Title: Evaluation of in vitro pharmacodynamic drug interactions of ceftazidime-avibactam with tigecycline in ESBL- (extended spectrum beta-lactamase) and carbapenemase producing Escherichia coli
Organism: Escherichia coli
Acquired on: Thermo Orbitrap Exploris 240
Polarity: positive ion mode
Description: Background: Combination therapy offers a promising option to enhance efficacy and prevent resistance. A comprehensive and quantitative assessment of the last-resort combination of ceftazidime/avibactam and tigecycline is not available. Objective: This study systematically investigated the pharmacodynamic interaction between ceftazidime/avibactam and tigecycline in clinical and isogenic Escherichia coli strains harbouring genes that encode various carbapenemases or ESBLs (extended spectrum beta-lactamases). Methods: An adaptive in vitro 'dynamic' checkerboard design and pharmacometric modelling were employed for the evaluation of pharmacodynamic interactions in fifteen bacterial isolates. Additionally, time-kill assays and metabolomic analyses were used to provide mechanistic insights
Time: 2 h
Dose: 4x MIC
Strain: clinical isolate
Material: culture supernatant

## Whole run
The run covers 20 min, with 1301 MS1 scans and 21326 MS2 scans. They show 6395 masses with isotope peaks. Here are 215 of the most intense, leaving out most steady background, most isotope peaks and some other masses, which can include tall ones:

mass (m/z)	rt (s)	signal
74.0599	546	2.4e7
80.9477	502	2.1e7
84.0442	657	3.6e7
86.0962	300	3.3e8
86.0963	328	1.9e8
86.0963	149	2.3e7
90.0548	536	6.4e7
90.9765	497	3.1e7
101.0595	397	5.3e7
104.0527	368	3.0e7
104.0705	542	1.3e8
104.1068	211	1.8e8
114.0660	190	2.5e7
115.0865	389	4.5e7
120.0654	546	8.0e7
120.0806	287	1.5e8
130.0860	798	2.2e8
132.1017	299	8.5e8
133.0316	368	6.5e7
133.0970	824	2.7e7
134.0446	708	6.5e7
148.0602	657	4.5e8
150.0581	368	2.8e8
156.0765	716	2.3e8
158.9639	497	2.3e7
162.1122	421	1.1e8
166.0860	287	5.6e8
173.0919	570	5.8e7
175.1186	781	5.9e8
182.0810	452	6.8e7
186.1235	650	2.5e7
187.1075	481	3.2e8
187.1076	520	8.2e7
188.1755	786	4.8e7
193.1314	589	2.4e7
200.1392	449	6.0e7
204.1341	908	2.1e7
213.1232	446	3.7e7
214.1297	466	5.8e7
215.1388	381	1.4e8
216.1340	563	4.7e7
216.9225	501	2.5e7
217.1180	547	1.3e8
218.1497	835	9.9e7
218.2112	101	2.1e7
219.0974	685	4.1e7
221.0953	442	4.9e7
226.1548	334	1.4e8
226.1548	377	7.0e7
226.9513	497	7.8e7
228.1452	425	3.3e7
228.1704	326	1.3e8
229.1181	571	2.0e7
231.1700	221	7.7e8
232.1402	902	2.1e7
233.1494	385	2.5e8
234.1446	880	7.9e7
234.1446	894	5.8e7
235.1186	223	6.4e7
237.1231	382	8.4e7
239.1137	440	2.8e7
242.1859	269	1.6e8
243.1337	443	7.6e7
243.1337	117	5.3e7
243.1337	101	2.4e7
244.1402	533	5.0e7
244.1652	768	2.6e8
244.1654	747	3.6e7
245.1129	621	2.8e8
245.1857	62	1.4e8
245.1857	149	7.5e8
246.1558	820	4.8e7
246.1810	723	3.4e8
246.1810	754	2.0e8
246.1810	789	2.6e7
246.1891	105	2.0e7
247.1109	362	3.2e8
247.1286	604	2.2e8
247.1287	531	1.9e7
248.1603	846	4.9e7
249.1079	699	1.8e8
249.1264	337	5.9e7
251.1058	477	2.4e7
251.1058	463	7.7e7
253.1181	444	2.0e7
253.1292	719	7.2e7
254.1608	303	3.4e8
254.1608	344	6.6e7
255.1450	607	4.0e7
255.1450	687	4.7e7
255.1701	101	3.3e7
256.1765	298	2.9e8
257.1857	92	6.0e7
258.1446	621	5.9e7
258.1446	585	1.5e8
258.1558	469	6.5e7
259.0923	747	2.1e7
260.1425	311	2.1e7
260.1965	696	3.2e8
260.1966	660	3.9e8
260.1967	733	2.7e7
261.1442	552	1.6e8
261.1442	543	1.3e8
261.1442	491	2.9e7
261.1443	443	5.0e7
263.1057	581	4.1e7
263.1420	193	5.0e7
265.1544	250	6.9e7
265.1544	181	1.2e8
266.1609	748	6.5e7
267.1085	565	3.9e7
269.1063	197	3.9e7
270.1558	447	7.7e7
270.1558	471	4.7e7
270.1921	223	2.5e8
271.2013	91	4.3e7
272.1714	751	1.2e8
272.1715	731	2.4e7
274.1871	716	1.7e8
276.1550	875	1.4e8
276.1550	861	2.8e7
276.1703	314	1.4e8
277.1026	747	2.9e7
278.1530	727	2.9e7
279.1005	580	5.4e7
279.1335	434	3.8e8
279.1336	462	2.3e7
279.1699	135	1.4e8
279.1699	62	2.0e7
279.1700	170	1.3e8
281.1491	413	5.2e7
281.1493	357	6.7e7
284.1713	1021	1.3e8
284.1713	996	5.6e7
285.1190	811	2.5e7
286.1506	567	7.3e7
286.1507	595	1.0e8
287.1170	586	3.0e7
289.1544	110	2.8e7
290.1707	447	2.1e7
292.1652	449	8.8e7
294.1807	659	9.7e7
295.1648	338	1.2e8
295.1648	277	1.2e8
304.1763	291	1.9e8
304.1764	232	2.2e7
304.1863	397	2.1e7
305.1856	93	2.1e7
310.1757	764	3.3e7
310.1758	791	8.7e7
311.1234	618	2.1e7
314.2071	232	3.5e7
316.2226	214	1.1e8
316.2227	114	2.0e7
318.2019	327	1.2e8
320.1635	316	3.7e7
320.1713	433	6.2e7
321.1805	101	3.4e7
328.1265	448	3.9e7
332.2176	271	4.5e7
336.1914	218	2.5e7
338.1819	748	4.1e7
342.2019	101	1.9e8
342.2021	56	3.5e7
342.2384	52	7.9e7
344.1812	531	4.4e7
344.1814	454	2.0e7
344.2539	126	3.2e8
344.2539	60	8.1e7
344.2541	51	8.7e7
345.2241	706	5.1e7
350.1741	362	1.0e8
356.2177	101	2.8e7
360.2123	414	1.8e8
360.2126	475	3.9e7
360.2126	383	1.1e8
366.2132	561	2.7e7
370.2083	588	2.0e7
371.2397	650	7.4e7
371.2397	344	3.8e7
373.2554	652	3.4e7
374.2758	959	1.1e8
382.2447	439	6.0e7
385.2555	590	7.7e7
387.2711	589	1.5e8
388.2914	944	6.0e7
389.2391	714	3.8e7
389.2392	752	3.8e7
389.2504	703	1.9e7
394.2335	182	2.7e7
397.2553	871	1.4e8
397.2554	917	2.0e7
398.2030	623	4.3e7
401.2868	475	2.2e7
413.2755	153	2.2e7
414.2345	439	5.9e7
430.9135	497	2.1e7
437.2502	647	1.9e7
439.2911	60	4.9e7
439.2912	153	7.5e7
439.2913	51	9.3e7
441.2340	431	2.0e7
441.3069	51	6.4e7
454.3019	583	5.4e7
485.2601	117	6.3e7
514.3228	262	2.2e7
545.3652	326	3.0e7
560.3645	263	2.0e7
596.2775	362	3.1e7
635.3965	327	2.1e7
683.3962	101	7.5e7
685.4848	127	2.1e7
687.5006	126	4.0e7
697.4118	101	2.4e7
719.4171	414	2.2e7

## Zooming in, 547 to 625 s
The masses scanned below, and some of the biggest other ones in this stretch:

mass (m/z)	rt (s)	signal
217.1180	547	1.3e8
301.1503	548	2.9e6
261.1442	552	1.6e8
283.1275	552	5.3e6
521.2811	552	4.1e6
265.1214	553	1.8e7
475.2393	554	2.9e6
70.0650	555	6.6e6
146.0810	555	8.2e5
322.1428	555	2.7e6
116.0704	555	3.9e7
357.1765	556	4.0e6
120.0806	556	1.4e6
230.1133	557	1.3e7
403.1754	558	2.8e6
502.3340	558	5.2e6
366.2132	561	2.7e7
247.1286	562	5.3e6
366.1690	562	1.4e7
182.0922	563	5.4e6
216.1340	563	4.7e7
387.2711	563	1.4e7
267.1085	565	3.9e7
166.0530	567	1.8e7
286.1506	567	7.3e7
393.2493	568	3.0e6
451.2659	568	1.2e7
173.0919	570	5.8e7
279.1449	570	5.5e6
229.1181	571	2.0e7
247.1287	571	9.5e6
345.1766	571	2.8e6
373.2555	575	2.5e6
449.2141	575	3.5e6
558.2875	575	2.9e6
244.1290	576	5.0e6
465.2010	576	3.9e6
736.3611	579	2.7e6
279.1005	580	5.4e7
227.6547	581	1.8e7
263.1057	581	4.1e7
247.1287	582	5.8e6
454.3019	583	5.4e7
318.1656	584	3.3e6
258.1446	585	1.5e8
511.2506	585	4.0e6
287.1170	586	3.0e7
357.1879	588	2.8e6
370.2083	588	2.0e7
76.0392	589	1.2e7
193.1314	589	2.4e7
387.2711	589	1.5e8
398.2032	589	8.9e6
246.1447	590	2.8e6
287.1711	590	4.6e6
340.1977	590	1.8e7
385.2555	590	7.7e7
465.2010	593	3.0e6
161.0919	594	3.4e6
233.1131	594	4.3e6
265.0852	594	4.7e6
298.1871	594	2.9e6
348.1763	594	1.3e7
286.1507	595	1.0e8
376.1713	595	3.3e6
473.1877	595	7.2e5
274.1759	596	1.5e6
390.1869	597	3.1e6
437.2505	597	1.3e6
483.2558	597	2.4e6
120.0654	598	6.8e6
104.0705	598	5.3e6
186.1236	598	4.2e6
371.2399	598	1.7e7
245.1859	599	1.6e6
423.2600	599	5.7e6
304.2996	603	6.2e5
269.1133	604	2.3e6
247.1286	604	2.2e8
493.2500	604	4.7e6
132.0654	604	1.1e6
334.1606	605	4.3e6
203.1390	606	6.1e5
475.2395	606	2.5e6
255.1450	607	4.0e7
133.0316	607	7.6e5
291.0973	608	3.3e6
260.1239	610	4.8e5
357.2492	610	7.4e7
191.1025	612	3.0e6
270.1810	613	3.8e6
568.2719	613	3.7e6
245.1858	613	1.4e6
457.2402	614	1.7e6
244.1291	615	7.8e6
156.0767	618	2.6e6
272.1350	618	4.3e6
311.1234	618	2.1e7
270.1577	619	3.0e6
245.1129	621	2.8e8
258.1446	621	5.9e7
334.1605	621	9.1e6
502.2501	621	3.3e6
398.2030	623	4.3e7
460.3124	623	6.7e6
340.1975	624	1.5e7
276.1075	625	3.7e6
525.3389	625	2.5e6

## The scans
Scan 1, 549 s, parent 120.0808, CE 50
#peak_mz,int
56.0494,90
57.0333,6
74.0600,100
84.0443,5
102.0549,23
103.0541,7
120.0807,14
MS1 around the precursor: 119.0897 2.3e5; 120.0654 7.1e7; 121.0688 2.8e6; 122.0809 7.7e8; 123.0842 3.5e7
Ion formula C8H10N+; adduct and structure open. This scan alone may not settle the call. Much of the strong signal is not assigned to this ion. The spectrum may be mixed.

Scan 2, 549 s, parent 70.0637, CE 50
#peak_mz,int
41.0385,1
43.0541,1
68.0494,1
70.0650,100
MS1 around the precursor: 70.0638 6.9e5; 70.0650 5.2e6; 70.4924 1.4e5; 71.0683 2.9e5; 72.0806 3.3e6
Tentative composition C4H8N+.
Fragment ions: 41.0385 C3H5+ loss of CH3N; 43.0541 C3H7+ loss of HCN; 70.0650 precursor

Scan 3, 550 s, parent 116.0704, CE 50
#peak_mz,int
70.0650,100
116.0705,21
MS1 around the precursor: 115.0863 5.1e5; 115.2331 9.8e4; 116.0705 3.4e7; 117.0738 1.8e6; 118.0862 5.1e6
C5H10NO2+; most likely C5H9NO2 as [M+H]+. No structure assigned. Class: Carboxylic acids and derivatives. This scan alone may not settle the call.
Fragment ions: 70.0650 C4H8N+ loss of CH2O2; 116.0705 precursor
Ranked candidates for C5H9NO2 [M+H]+: 0.33 Proline, O=C(O)C1CCCN1; 0.67 other

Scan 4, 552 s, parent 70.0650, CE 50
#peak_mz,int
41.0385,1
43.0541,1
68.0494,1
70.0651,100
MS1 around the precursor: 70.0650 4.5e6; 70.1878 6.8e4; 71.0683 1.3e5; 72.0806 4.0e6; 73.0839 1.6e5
Ion formula C4H8N+; adduct and structure open.
Fragment ions: 41.0385 C3H5+ loss of CH3N; 43.0541 C3H7+ loss of HCN; 70.0651 precursor

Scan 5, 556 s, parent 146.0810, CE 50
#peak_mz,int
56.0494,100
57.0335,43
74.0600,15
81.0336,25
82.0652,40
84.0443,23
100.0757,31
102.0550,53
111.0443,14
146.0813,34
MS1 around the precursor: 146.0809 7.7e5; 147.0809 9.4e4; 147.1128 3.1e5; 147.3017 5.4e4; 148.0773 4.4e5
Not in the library, but it fragments like threonine (CC(O)C(N)C(=O)O) offset by +26.0157 = +C2H2. Ion C6H12NO3+, neutral C6H11NO3. The scaffold is a hypothesis.
Fragment ions: 56.0494 C3H6N+ loss of C3H6O3; 57.0335 C3H5O+ loss of C3H7NO2; 74.0600 C3H8NO+ loss of C3H4O2; 82.0652 C5H8N+ loss of CH2O2 + H2O; 84.0443 C4H6NO+ loss of C2H6O2; 100.0757 C5H10NO+ loss of CH2O2; 102.0550 C4H8NO2+ loss of C2H4O; 111.0443 C6H7O2+ loss of H2O + NH3; 146.0813 precursor

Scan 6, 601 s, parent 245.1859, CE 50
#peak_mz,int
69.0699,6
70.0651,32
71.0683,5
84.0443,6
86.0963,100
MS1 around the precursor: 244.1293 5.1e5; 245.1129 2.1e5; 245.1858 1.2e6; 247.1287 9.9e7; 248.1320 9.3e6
[M+H]+ of C12H24N2O3; a weak lead is H-Leu-Ile-OH, CCC(C)C(NC(=O)C(N)CC(C)C)C(=O)O or something close to it. Class: Carboxylic acids and derivatives.
Fragment ions: 69.0699 C5H9+; 70.0651 C4H8N+; 84.0443 C4H6NO+; 86.0963 C5H12N+

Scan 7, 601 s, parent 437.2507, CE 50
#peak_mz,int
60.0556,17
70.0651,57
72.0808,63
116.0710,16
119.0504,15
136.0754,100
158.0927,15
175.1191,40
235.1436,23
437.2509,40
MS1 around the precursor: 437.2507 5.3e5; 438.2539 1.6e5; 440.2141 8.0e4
[M+H]+ of C20H32N6O5; a weak lead is Tyr-Val-Arg, CC(C)C(NC(=O)C(N)Cc1ccc(O)cc1)C(=O)NC(CCCN=C(N)N)C(=O)O or something close to it. Class: Polypeptides.
Fragment ions: 70.0651 C4H8N+; 72.0808 C4H10N+; 116.0710 C5H10NO2+; 136.0754 C8H10NO+; 158.0927 C6H12N3O2+; 175.1191 C6H15N4O2+; 235.1436 C13H19N2O2+; 437.2509 precursor
Ranked candidates for C20H32N6O5 [M+H]+: 0.24 Tyr-Val-Arg, CC(C)C(NC(=O)C(N)Cc1ccc(O)cc1)C(=O)NC(CCCN=C(N)N)C(=O)O; 0.76 other

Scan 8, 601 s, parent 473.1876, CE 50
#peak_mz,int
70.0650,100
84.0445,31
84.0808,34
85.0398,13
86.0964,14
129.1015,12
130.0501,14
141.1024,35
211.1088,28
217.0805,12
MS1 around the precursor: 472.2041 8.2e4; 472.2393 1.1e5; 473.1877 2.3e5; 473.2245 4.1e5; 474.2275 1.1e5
By mass alone: 141.1024 C7H13N2O+, 130.0501 C5H8NO3+, 86.0964 C5H12N+, 85.0398 C3H5N2O+, 84.0808 C5H10N+, 84.0445 C4H6NO+, 70.0650 C4H8N+. Formula: undetermined. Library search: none. The spectrum may be mixed.

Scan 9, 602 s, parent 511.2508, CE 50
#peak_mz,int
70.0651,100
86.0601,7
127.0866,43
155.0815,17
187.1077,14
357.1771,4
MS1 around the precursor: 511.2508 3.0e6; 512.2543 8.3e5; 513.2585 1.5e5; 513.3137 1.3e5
[M+H]+ of C22H34N6O8; a weak lead is CC(NC(=O)C1CCCN1C(=O)CNC(=O)C1CC(O)CN1C(=O)C1CCCN1C(=O)CN)C(=O)O or something close to it. Class: Polypeptides.
Fragment ions: 70.0651 C4H8N+; 86.0601 C4H8NO+; 127.0866 C6H11N2O+; 155.0815 C7H11N2O2+; 187.1077 C8H15N2O3+; 357.1771 C15H25N4O6+

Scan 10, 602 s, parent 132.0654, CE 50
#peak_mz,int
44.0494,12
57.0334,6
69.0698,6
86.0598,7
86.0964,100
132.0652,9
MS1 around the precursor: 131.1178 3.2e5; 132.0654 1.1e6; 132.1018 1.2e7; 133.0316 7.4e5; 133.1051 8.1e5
Ion formula C5H10NO3+; adduct and structure open. Much of the strong signal is not assigned to this ion. The spectrum may be mixed.

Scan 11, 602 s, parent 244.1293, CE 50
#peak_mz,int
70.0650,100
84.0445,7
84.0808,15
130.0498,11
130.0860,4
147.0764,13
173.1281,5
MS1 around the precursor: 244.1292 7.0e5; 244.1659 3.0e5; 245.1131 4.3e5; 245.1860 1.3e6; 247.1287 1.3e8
[M+H]+ of C10H17N3O4; probably Pro-Gln, NC(=O)CCC(NC(=O)C1CCCN1)C(=O)O or a near isomer. Class: Carboxylic acids and derivatives.
Fragment ions: 70.0650 C4H8N+; 84.0445 C4H6NO+; 84.0808 C5H10N+; 130.0498 C5H8NO3+; 130.0860 C6H12NO2+; 147.0764 C5H11N2O3+ loss of C5H7NO; 173.1281 C8H17N2O2+ loss of C2HNO2

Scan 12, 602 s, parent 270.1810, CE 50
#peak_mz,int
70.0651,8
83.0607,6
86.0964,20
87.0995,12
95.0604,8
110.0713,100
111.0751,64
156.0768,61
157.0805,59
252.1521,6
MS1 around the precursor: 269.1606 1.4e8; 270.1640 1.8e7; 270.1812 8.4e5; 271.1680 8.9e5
Ion formula C13H24N3O3+; adduct and structure open. Class: Carboxylic acids and derivatives. This scan alone may not settle the call. The spectrum may be mixed.
Fragment ions: 70.0651 C4H8N+; 83.0607 C4H7N2+; 86.0964 C5H12N+; 95.0604 C5H7N2+; 110.0713 C5H8N3+; 156.0768 C6H10N3O2+

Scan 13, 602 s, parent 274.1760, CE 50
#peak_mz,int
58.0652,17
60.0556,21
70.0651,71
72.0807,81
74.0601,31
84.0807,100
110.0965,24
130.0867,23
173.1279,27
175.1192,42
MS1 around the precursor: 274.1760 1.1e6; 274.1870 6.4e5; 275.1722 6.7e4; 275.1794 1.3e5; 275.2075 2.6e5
Tentative composition C12H24N3O4+.
Fragment ions: 58.0652 C3H8N+; 70.0651 C4H8N+; 72.0807 C4H10N+; 74.0601 C3H8NO+; 84.0807 C5H10N+; 110.0965 C7H12N+; 130.0867 C6H12NO2+; 173.1279 C8H17N2O2+

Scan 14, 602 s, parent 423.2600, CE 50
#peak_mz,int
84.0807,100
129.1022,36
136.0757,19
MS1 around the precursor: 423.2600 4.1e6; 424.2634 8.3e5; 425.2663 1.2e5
C21H35N4O5+; most likely C21H34N4O5 as [M+H]+. No structure assigned. Class: Polypeptides.
Fragment ions: 84.0807 C5H10N+; 129.1022 C6H13N2O+; 136.0757 C8H10NO+

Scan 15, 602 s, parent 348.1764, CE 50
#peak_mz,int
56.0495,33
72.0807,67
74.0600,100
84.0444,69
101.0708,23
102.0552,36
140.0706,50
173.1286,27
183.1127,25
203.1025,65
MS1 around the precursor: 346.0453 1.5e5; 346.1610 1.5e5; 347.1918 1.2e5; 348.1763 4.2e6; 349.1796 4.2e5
[M+H]+ of C14H25N3O7; a weak lead is Thr-Val-Glu, CC(C)C(NC(=O)C(N)C(C)O)C(=O)NC(CCC(=O)O)C(=O)O or something close to it.
Fragment ions: 56.0495 C3H6N+; 72.0807 C4H10N+; 74.0600 C3H8NO+; 84.0444 C4H6NO+; 101.0708 C4H9N2O+; 102.0552 C4H8NO2+; 140.0706 C7H10NO2+; 173.1286 C8H17N2O2+; 183.1127 C9H15N2O2+; 203.1025 C8H15N2O4+
Ranked candidates for C14H25N3O7 [M+H]+: 0.43 Thr-Val-Glu, CC(C)C(NC(=O)C(N)C(C)O)C(=O)NC(CCC(=O)O)C(=O)O; 0.57 other

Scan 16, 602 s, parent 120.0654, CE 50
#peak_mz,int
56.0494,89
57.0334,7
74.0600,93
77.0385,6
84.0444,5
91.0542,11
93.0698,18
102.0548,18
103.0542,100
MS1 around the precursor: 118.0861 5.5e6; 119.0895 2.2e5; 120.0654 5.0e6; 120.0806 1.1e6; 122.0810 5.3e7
Ion formula C4H10NO3+; adduct and structure open. Class: Carboxylic acids and derivatives.
Fragment ions: 56.0494 C3H6N+ loss of CH2O2 + H2O; 57.0334 C3H5O+ loss of CH5NO2; 74.0600 C3H8NO+ loss of CH2O2; 84.0444 C4H6NO+ loss of 2 H2O; 102.0548 C4H8NO2+ loss of H2O

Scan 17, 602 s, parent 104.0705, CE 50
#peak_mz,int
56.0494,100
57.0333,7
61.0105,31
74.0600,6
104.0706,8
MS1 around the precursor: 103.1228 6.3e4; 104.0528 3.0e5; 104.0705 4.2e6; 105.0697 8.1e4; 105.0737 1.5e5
C4H10NO2+; most likely C4H9NO2 as [M+H]+. No structure assigned.
Fragment ions: 56.0494 C3H6N+ loss of CH4O2; 57.0333 C3H5O+ loss of CH5NO; 74.0600 C3H8NO+ loss of CH2O; 104.0706 precursor
Ranked candidates for C4H9NO2 [M+H]+: 0.11 (3-aminooxetan-3-yl)methanol, NC1(CO)COC1; 0.89 other

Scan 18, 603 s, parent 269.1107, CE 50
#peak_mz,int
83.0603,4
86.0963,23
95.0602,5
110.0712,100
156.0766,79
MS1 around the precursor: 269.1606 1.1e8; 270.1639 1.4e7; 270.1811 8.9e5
Ion formula C10H18N2NaO5+; adduct and structure open. This ion alone may not settle the call. The spectrum may be mixed.

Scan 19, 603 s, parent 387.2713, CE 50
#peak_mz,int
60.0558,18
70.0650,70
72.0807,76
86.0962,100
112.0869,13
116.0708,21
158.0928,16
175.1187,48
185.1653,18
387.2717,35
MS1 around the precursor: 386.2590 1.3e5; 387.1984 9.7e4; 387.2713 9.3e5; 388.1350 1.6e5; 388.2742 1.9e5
[M+H]+ of C17H34N6O4; a weak lead is VIR, CCC(C)C(NC(=O)C(N)C(C)C)C(=O)NC(CCCN=C(N)N)C(=O)O or something close to it. Class: Polypeptides.
Fragment ions: 70.0650 C4H8N+; 72.0807 C4H10N+; 86.0962 C5H12N+; 112.0869 C5H10N3+; 116.0708 C5H10NO2+; 158.0928 C6H12N3O2+; 175.1187 C6H15N4O2+; 185.1653 C10H21N2O+; 387.2717 precursor
Ranked candidates for C17H34N6O4 [M+H]+: 0.18 VIR, CCC(C)C(NC(=O)C(N)C(C)C)C(=O)NC(CCCN=C(N)N)C(=O)O; 0.10 valylleucylarginine, CC(C)CC(NC(=O)C(N)C(C)C)C(=O)NC(CCCN=C(N)N)C(=O)O; 0.72 other

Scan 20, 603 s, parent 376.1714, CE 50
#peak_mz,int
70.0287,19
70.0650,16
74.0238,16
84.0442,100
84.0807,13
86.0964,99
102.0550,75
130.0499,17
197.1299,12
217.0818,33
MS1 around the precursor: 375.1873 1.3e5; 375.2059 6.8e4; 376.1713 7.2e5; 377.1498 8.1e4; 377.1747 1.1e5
[M+H]+ of C15H25N3O8; a weak lead is Leu-Glu-Asp, CC(C)CC(N)C(=O)NC(CCC(=O)O)C(=O)NC(CC(=O)O)C(=O)O or something close to it. Class: Polypeptides.
Fragment ions: 70.0287 C3H4NO+; 70.0650 C4H8N+; 74.0238 C2H4NO2+; 84.0442 C4H6NO+; 84.0807 C5H10N+; 86.0964 C5H12N+; 102.0550 C4H8NO2+; 130.0499 C5H8NO3+; 217.0818 C8H13N2O5+

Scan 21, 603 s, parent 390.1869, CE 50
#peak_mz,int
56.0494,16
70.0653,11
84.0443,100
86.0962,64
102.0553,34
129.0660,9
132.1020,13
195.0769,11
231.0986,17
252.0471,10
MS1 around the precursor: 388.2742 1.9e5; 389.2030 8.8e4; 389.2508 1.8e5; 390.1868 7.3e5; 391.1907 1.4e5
[M+H]+ of C16H27N3O8; a weak lead is Glu-Glu-Leu, CC(C)CC(NC(=O)C(CCC(=O)O)NC(=O)C(N)CCC(=O)O)C(=O)O or something close to it. Class: Polypeptides.
Fragment ions: 56.0494 C3H6N+; 70.0653 C4H8N+; 84.0443 C4H6NO+; 86.0962 C5H12N+; 102.0553 C4H8NO2+; 129.0660 C5H9N2O2+; 132.1020 C6H14NO2+; 195.0769 C9H11N2O3+
Ranked candidates for C16H27N3O8 [M+H]+: 0.30 Glu-Glu-Leu, CC(C)CC(NC(=O)C(CCC(=O)O)NC(=O)C(N)CCC(=O)O)C(=O)O; 0.05 Glu-Glu-Ile, CCC(C)C(NC(=O)C(CCC(=O)O)NC(=O)C(N)CCC(=O)O)C(=O)O; 0.65 other

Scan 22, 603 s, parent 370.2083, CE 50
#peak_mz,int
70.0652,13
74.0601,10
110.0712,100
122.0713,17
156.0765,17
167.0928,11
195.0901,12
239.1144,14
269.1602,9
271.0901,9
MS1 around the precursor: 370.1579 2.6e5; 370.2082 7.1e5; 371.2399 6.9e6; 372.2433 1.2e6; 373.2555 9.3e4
[M+H]+ of C16H27N5O5; a weak lead is CCC(C)C(NC(=O)C(Cc1cnc[nH]1)NC(=O)C(N)C(C)O)C(=O)O or something close to it. Class: Polypeptides.
Fragment ions: 70.0652 C4H8N+; 74.0601 C3H8NO+; 110.0712 C5H8N3+; 122.0713 C6H8N3+; 156.0765 C6H10N3O2+; 167.0928 C7H11N4O+; 239.1144 C10H15N4O3+; 269.1602 C12H21N4O3+

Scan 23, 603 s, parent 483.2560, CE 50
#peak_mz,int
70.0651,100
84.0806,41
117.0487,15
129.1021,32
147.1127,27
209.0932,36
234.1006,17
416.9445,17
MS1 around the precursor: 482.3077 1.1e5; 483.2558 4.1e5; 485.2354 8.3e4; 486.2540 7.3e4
C21H35N6O7+; most likely C21H34N6O7 as [M+H]+. No structure assigned. Class: Polypeptides. This scan alone may not settle the call.
Fragment ions: 70.0651 C4H8N+; 84.0806 C5H10N+; 129.1021 C6H13N2O+; 147.1127 C6H15N2O2+; 234.1006 C12H14N2O3+•
Ranked candidates for C21H34N6O7 [M+H]+: 0.17 CC(NC(=O)CNC(=O)C1CCCN1C(=O)C1CCC(=O)N1)C(=O)NC(CCCCN)C(=O)O (in silico); 0.83 other

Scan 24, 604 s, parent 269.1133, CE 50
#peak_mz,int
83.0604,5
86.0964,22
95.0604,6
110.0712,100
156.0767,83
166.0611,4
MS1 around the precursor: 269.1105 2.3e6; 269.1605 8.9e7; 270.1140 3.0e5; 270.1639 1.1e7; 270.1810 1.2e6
By mass alone: 110.0712 C5H8N3+, 95.0604 C5H7N2+, 86.0964 C5H12N+. Formula: undetermined. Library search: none. The spectrum may be mixed.

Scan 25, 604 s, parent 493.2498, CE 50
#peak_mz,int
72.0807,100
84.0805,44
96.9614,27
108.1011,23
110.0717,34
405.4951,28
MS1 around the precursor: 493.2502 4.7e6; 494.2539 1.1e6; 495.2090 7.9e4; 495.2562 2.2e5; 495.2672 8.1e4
C20H37N4O10+; most likely C10H18N2O5 as [2M+H]+. No structure assigned. This ion alone may not settle the call.
Fragment ions: 72.0807 C4H10N+; 84.0805 C5H10N+; 110.0717 C5H8N3+

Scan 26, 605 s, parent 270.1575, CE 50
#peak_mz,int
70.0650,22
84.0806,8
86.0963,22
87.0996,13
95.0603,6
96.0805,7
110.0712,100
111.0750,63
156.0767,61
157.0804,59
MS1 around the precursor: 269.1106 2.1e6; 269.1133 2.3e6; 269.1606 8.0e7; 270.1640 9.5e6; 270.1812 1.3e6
By mass alone: 156.0767 C6H10N3O2+, 110.0712 C5H8N3+, 96.0805 C6H10N+, 95.0603 C5H7N2+, 86.0963 C5H12N+, 84.0806 C5H10N+, 70.0650 C4H8N+. Formula: undetermined. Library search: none. The spectrum may be mixed.

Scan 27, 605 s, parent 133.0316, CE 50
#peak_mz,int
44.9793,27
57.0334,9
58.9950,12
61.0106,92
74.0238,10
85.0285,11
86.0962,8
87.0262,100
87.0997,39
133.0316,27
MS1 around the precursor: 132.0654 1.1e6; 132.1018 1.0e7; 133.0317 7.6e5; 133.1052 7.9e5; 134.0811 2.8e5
C5H9O2S+; most likely C5H8O2S as [M+H]+. No structure assigned. The spectrum may be mixed.
Fragment ions: 44.9793 CHS+ loss of C4H8O2; 57.0334 C3H5O+ loss of C2H4OS; 58.9950 C2H3S+ loss of C3H6O2; 61.0106 C2H5S+ loss of C3H4O2; 85.0285 C4H5O2+ loss of CH4S; 87.0262 C4H7S+ loss of CH2O2; 133.0316 precursor
Ranked candidates for C5H8O2S [M+H]+: 0.19 3-methylsulfanyloxolan-2-one, CSC1CCOC1=O; 0.81 other

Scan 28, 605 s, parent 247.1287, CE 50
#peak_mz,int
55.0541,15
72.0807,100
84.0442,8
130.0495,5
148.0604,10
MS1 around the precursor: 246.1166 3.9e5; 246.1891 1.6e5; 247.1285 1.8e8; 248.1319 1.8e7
Elutes with scan 25, and the two masses fit one molecule, C10H18N2O5, as [2M+H]+ there and [M+H]+ here. Putatively Val-Glu (C10H18N2O5, [M+H]+): CC(C)C(N)C(=O)NC(CCC(=O)O)C(=O)O. (Organic acids and derivatives / Carboxylic acids and derivatives).
Fragment ions: 55.0541 C4H7+; 72.0807 C4H10N+ valine immonium; 84.0442 C4H6NO+; 130.0495 C5H8NO3+; 148.0604 C5H10NO4+ from *NC(CCC(=O)O)C(=O)O

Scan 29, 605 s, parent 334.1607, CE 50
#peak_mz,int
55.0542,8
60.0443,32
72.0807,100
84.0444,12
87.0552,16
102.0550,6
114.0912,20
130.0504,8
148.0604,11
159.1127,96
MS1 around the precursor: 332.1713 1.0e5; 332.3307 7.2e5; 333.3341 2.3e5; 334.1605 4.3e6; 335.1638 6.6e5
[M+H]+ of C13H23N3O7; a weak lead is Ser-Val-Glu, CC(C)C(NC(=O)C(N)CO)C(=O)NC(CCC(=O)O)C(=O)O or something close to it. Class: Polypeptides.
Fragment ions: 55.0542 C4H7+; 60.0443 C2H6NO+; 72.0807 C4H10N+; 84.0444 C4H6NO+; 87.0552 C3H7N2O+; 102.0550 C4H8NO2+; 114.0912 C6H12NO+; 130.0504 C5H8NO3+; 148.0604 C5H10NO4+; 159.1127 C7H15N2O2+

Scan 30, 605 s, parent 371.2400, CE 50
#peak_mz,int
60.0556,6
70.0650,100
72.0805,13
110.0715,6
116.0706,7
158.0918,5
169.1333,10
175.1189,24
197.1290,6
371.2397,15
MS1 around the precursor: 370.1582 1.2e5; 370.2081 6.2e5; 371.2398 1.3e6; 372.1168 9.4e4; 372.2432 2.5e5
[M+H]+ of C16H30N6O4; a weak lead is prolylvalylarginine, CC(C)C(NC(=O)C1CCCN1)C(=O)NC(CCCN=C(N)N)C(=O)O or something close to it. Class: Polypeptides.
Fragment ions: 70.0650 C4H8N+; 72.0805 C4H10N+; 110.0715 C5H8N3+; 116.0706 C5H10NO2+; 158.0918 C6H12N3O2+; 169.1333 C9H17N2O+; 175.1189 C6H15N4O2+; 197.1290 C10H17N2O2+; 371.2397 precursor

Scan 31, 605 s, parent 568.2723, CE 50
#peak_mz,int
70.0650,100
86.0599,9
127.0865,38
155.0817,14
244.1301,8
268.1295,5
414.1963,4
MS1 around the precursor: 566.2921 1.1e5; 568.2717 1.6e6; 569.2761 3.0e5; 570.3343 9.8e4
C24H38N7O9+; most likely C24H37N7O9 as [M+H]+. No structure assigned. Class: Polypeptides.
Fragment ions: 70.0650 C4H8N+; 86.0599 C4H8NO+; 127.0865 C6H11N2O+; 155.0817 C7H11N2O2+; 244.1301 C11H14N7+
Ranked candidates for C24H37N7O9 [M+H]+: 0.18 CC(NC(=O)C1CCCN1C(=O)CNC(=O)C1CC(O)CN1C(=O)C1CCCN1C(=O)CN)C(=O)NCC(=O)O (in silico); 0.82 other

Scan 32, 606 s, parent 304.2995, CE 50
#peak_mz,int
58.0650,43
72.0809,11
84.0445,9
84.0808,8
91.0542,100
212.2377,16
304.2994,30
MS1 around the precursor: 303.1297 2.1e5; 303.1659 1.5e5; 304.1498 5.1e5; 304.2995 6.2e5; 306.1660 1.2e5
Ion formula C21H38N+; adduct and structure open. Class: Benzene and substituted derivatives.
Fragment ions: 58.0650 C3H8N+; 72.0809 C4H10N+; 84.0808 C5H10N+; 91.0542 C7H7+; 212.2377 C14H30N+ loss of C7H8; 304.2994 precursor

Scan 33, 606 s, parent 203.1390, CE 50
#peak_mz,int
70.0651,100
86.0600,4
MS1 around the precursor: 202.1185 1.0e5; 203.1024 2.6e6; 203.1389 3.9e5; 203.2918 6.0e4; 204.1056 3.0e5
Ion formula C9H19N2O3+; adduct and structure open.
Fragment ions: 70.0651 C4H8N+; 86.0600 C4H8NO+

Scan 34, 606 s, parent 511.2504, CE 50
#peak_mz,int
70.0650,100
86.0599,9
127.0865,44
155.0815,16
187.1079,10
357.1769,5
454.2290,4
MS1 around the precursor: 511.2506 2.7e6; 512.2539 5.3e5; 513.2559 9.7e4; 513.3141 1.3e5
[M+H]+ of C22H34N6O8; a weak lead is CC(NC(=O)C1CCCN1C(=O)CNC(=O)C1CC(O)CN1C(=O)C1CCCN1C(=O)CN)C(=O)O or something close to it. Class: Polypeptides.
Fragment ions: 70.0650 C4H8N+; 86.0599 C4H8NO+; 127.0865 C6H11N2O+; 155.0815 C7H11N2O2+; 187.1079 C8H15N2O3+; 357.1769 C15H25N4O6+; 454.2290 C20H32N5O7+ loss of C2H3NO

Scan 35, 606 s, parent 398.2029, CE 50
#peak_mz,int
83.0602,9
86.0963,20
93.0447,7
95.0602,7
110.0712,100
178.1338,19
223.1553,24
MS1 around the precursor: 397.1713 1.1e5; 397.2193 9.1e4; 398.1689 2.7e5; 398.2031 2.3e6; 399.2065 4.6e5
[M+H]+ of C17H27N5O6; a weak lead is CCC(C)C(NC(=O)C(N)Cc1cnc[nH]1)C(=O)NC(CCC(=O)O)C(=O)O or something close to it. Class: Polypeptides.
Fragment ions: 83.0602 C4H7N2+; 86.0963 C5H12N+; 93.0447 C5H5N2+; 95.0602 C5H7N2+; 110.0712 C5H8N3+; 178.1338 C10H16N3+; 223.1553 C11H19N4O+
Ranked candidates for C17H27N5O6 [M+H]+: 0.40 CCC(C)C(NC(=O)C(N)Cc1cnc[nH]1)C(=O)NC(CCC(=O)O)C(=O)O; 0.08 CC(C)CC(NC(=O)C(N)Cc1cnc[nH]1)C(=O)NC(CCC(=O)O)C(=O)O; 0.52 other

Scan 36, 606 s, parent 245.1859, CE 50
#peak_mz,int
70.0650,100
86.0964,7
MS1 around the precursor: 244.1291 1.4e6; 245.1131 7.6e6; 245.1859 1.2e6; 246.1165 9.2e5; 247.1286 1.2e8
C12H25N2O3+; most likely C12H24N2O3 as [M+H]+. No structure assigned. Class: Carboxylic acids and derivatives. The spectrum may be mixed.
Fragment ions: 70.0650 C4H8N+; 86.0964 C5H12N+
Ranked candidates for C12H24N2O3 [M+H]+: 0.21 Leucylleucine, CC(C)CC(N)C(=O)NC(CC(C)C)C(=O)O; 0.04 Ornithine-C7:0, CCCCCCC(=O)NC(CCCN)C(=O)O; 0.04 H-Leu-Ile-OH, CCC(C)C(NC(=O)C(N)CC(C)C)C(=O)O; 0.71 other

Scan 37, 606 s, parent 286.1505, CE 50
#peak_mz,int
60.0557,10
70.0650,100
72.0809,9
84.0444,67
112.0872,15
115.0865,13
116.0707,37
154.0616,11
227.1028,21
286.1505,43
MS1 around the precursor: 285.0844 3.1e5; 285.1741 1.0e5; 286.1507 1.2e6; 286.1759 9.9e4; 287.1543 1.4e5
C11H20N5O4+; most likely C11H19N5O4 as [M+H]+. No structure assigned. Class: Carboxylic acids and derivatives.
Fragment ions: 70.0650 C4H8N+; 72.0809 C4H10N+; 84.0444 C4H6NO+; 112.0872 C5H10N3+; 115.0865 C5H11N2O+; 116.0707 C5H10NO2+; 154.0616 C6H8N3O2+; 227.1028 C10H15N2O4+ loss of CH5N3; 286.1505 precursor
Ranked candidates for C11H19N5O4 [M+H]+: 0.17 NC(N)=NCCCC(NC(=O)C1CCC(=O)N1)C(=O)O; 0.83 other

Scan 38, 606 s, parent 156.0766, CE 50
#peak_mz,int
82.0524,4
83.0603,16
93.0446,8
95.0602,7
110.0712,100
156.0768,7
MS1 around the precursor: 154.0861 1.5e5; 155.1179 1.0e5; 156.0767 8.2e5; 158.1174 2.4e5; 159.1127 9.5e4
C6H9N3O2, seen as [M+H]+. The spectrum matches histidine, NC(Cc1cnc[nH]1)C(=O)O (MSI level 2). (Carboxylic acids and derivatives).
Fragment ions: 83.0603 C4H7N2+ from *Cc1cnc[nH]1; 93.0446 C5H5N2+ loss of CH5NO2; 95.0602 C5H7N2+ loss of CH3NO2; 110.0712 C5H8N3+ histidine immonium; 156.0768 precursor

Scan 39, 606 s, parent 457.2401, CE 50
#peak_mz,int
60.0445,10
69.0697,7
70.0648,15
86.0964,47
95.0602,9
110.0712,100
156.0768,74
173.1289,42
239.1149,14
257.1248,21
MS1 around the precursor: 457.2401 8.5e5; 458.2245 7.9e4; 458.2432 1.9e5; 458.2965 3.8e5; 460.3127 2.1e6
C19H33N6O7+; most likely C19H32N6O7 as [M+H]+. No structure assigned. Class: Polypeptides.
Fragment ions: 60.0445 C2H6NO+; 69.0697 C5H9+; 70.0648 C4H8N+; 86.0964 C5H12N+; 95.0602 C5H7N2+; 110.0712 C5H8N3+; 156.0768 C6H10N3O2+; 173.1289 C8H17N2O2+; 239.1149 C12H17NO4+•; 257.1248 C10H17N4O4+
Ranked candidates for C19H32N6O7 [M+H]+: 0.07 CC(C)CC(NC(=O)C(N)CO)C(=O)NC(C(=O)NC(Cc1cnc[nH]1)C(=O)O)C(C)O (in silico); 0.06 CCC(C)C(NC(=O)C(N)CO)C(=O)NC(C(=O)NC(Cc1cnc[nH]1)C(=O)O)C(C)O (in silico); 0.87 other

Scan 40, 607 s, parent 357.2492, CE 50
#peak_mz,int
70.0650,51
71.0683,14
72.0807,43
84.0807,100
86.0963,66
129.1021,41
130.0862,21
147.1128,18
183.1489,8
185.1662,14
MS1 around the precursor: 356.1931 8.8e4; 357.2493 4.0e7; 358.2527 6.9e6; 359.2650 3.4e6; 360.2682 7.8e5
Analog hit: isoleucylisoleucyllysine | CCC(C)C(N)C(=O)NC(C(=O)NC(CCCCN)C(=O)O)C(C)CC | [M+H]+ | delta -16.0313 | -CH4. Likely C17H32N4O4, observed as [M+H]+. Treat the relationship as a lead only.
Fragment ions: 70.0650 C4H8N+; 72.0807 C4H10N+; 84.0807 C5H10N+; 86.0963 C5H12N+; 129.1021 C6H13N2O+; 130.0862 C6H12NO2+; 147.1128 C6H15N2O2+; 183.1489 C10H19N2O+

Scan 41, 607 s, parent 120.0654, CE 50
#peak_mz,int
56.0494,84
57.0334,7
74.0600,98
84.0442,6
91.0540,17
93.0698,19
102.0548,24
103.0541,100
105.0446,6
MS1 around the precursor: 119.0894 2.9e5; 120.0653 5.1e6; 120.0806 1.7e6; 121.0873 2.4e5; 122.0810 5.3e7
Ion formula C4H10NO3+; adduct and structure open. Class: Carboxylic acids and derivatives.
Fragment ions: 56.0494 C3H6N+ loss of CH2O2 + H2O; 57.0334 C3H5O+ loss of CH5NO2; 74.0600 C3H8NO+ loss of CH2O2; 84.0442 C4H6NO+ loss of 2 H2O; 102.0548 C4H8NO2+ loss of H2O

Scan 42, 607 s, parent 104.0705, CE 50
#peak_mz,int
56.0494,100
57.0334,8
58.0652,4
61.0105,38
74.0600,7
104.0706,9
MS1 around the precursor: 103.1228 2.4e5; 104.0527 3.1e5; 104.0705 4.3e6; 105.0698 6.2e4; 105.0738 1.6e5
C4H10NO2+; most likely C4H9NO2 as [M+H]+. No structure assigned.
Fragment ions: 56.0494 C3H6N+ loss of CH4O2; 57.0334 C3H5O+ loss of CH5NO; 58.0652 C3H8N+ loss of CH2O2; 74.0600 C3H8NO+ loss of CH2O; 104.0706 precursor
Ranked candidates for C4H9NO2 [M+H]+: 0.11 (3-aminooxetan-3-yl)methanol, NC1(CO)COC1; 0.89 other

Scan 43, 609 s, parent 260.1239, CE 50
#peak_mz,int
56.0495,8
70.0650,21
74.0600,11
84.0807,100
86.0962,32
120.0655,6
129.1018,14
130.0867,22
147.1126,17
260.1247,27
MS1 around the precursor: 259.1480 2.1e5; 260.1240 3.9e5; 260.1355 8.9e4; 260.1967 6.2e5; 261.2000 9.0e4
Ion formula C10H18N3O5+; adduct and structure open. Class: Carboxylic acids and derivatives.
Fragment ions: 56.0495 C3H6N+; 70.0650 C4H8N+; 74.0600 C3H8NO+; 84.0807 C5H10N+; 86.0962 C5H12N+; 120.0655 C4H10NO3+; 129.1018 C6H13N2O+; 130.0867 C6H12NO2+; 147.1126 C6H15N2O2+; 260.1247 precursor

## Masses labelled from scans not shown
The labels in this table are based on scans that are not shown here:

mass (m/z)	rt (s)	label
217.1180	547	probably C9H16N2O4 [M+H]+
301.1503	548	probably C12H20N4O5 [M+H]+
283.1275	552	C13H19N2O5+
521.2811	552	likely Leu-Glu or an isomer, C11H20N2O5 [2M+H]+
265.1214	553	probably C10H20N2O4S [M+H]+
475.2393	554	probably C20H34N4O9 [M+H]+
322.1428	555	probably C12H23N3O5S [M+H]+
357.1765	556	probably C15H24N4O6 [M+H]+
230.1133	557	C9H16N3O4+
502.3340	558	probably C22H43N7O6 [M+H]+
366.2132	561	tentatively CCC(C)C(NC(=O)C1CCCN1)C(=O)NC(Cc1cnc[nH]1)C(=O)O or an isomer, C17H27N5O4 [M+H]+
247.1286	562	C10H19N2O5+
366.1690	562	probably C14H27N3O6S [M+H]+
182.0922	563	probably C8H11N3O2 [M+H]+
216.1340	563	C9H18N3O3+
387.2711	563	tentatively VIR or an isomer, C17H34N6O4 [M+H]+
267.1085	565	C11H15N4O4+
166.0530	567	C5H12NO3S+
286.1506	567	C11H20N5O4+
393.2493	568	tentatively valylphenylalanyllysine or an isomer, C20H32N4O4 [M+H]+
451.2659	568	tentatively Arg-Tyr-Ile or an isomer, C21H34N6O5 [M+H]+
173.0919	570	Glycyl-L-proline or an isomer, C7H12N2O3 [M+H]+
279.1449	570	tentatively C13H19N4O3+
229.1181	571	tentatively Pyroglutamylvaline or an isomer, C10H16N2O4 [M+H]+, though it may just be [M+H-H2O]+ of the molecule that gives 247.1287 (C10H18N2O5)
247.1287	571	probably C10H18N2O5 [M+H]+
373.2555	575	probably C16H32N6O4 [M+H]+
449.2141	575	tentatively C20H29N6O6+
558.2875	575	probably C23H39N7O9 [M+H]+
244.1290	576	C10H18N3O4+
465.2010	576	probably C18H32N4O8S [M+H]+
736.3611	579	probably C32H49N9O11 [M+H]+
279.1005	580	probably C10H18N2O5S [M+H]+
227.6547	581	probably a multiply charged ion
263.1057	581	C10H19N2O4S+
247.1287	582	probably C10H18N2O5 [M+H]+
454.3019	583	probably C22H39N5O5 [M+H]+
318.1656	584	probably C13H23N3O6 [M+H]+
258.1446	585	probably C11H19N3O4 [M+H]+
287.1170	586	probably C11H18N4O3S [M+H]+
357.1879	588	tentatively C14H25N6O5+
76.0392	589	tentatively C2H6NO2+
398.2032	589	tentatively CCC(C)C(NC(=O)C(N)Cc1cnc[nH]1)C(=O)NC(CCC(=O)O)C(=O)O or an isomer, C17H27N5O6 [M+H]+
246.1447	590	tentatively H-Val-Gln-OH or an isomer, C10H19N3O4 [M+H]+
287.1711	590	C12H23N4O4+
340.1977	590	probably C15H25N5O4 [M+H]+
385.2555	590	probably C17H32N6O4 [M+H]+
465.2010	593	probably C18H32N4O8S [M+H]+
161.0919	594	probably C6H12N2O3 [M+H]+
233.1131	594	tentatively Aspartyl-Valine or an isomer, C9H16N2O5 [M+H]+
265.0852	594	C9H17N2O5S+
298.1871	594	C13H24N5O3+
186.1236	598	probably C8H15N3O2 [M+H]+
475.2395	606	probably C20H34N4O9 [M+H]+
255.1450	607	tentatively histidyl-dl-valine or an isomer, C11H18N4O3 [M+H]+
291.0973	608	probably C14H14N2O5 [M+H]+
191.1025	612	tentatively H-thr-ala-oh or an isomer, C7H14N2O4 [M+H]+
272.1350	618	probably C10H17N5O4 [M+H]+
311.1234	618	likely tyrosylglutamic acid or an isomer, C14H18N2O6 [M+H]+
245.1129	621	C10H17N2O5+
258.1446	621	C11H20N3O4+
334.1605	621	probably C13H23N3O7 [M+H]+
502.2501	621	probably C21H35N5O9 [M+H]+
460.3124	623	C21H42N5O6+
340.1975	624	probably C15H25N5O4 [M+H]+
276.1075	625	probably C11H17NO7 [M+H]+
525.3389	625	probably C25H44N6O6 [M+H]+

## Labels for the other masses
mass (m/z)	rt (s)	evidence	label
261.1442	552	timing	probably [M+H]+ of the molecule that gives 521.2811 (likely Leu-Glu or an isomer)
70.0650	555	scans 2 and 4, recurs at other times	tentatively C4H8N+ (perhaps background, or a peak's tail)
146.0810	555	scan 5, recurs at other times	C6H12NO3+ (perhaps background, or a peak's tail)
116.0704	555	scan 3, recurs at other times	probably C5H9NO2 [M+H]+ (perhaps background, or a peak's tail)
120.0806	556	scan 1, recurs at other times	probably C8H10N+ (the spectrum may be mixed) (perhaps background, or a peak's tail)
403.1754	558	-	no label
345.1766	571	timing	probably [2M+H]+ of the molecule that gives 173.0919 (Glycyl-L-proline or an isomer)
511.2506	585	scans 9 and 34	tentatively CC(NC(=O)C1CCCN1C(=O)CNC(=O)C1CC(O)CN1C(=O)C1CCCN1C(=O)CN)C(=O)O or an isomer, C22H34N6O8 [M+H]+
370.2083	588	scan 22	tentatively CCC(C)C(NC(=O)C(Cc1cnc[nH]1)NC(=O)C(N)C(C)O)C(=O)O or an isomer, C16H27N5O5 [M+H]+
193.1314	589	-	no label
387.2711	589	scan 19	tentatively VIR or an isomer, C17H34N6O4 [M+H]+
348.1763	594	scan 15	tentatively Thr-Val-Glu or an isomer, C14H25N3O7 [M+H]+
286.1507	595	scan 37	probably C11H19N5O4 [M+H]+
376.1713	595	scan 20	tentatively Leu-Glu-Asp or an isomer, C15H25N3O8 [M+H]+
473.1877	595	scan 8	no label
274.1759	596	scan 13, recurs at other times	tentatively C12H24N3O4+ (perhaps background, or a peak's tail)
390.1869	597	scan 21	tentatively Glu-Glu-Leu or an isomer, C16H27N3O8 [M+H]+
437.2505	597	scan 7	tentatively Tyr-Val-Arg or an isomer, C20H32N6O5 [M+H]+
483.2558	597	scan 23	probably C21H34N6O7 [M+H]+
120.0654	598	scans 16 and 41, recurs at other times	C4H10NO3+ (perhaps background, or a peak's tail)
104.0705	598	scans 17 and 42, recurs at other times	probably C4H9NO2 [M+H]+ (perhaps background, or a peak's tail)
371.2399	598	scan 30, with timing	tentatively prolylvalylarginine or an isomer, C16H30N6O4 [M+H]+, though it may just be [2M+H]+ of the molecule that gives 186.1236 (C8H15N3O2)
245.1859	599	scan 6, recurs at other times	tentatively H-Leu-Ile-OH or an isomer, C12H24N2O3 [M+H]+ (perhaps background, or a peak's tail)
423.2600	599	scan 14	probably C21H34N4O5 [M+H]+
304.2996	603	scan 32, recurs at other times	C21H38N+ (perhaps background, or a peak's tail)
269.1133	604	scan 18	probably C10H18N2NaO5+ (the spectrum may be mixed)
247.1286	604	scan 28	putatively Val-Glu, C10H18N2O5 [M+H]+
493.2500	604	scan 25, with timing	probably [2M+H]+ of the molecule that gives 247.1286 (putatively Val-Glu)
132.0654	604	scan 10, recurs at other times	probably C5H10NO3+ (the spectrum may be mixed) (perhaps background, or a peak's tail)
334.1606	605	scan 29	tentatively Ser-Val-Glu or an isomer, C13H23N3O7 [M+H]+
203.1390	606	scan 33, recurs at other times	C9H19N2O3+ (perhaps background, or a peak's tail)
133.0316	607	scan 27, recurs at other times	probably C5H8O2S [M+H]+ (the spectrum may be mixed) (perhaps background, or a peak's tail)
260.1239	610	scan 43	C10H18N3O5+
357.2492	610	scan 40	probably C17H32N4O4 [M+H]+
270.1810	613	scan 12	probably C13H24N3O3+ (the spectrum may be mixed)
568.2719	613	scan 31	probably C24H37N7O9 [M+H]+
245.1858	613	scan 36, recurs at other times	probably C12H24N2O3 [M+H]+ (the spectrum may be mixed) (perhaps background, or a peak's tail)
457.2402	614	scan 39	probably C19H32N6O7 [M+H]+
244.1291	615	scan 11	likely Pro-Gln or an isomer, C10H17N3O4 [M+H]+
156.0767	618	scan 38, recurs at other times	putatively histidine, C6H9N3O2 [M+H]+ (perhaps background, or a peak's tail)
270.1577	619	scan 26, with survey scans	probably an isotope peak of 269.1605
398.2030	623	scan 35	tentatively CCC(C)C(NC(=O)C(N)Cc1cnc[nH]1)C(=O)NC(CCC(=O)O)C(=O)O or an isomer, C17H27N5O6 [M+H]+

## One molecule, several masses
- At 552 s, 2 masses probably come from one molecule, likely Leu-Glu or an isomer (C11H20N2O5): 521.2811 [2M+H]+ and 261.1442 [M+H]+.
- At 570 s, 2 masses probably come from one molecule, Glycyl-L-proline or an isomer (C7H12N2O3): 173.0919 [M+H]+ and 345.1766 [2M+H]+.
- At 604 s, 2 masses probably come from one molecule, putatively Val-Glu (C10H18N2O5): 247.1286 [M+H]+ and 493.2500 [2M+H]+.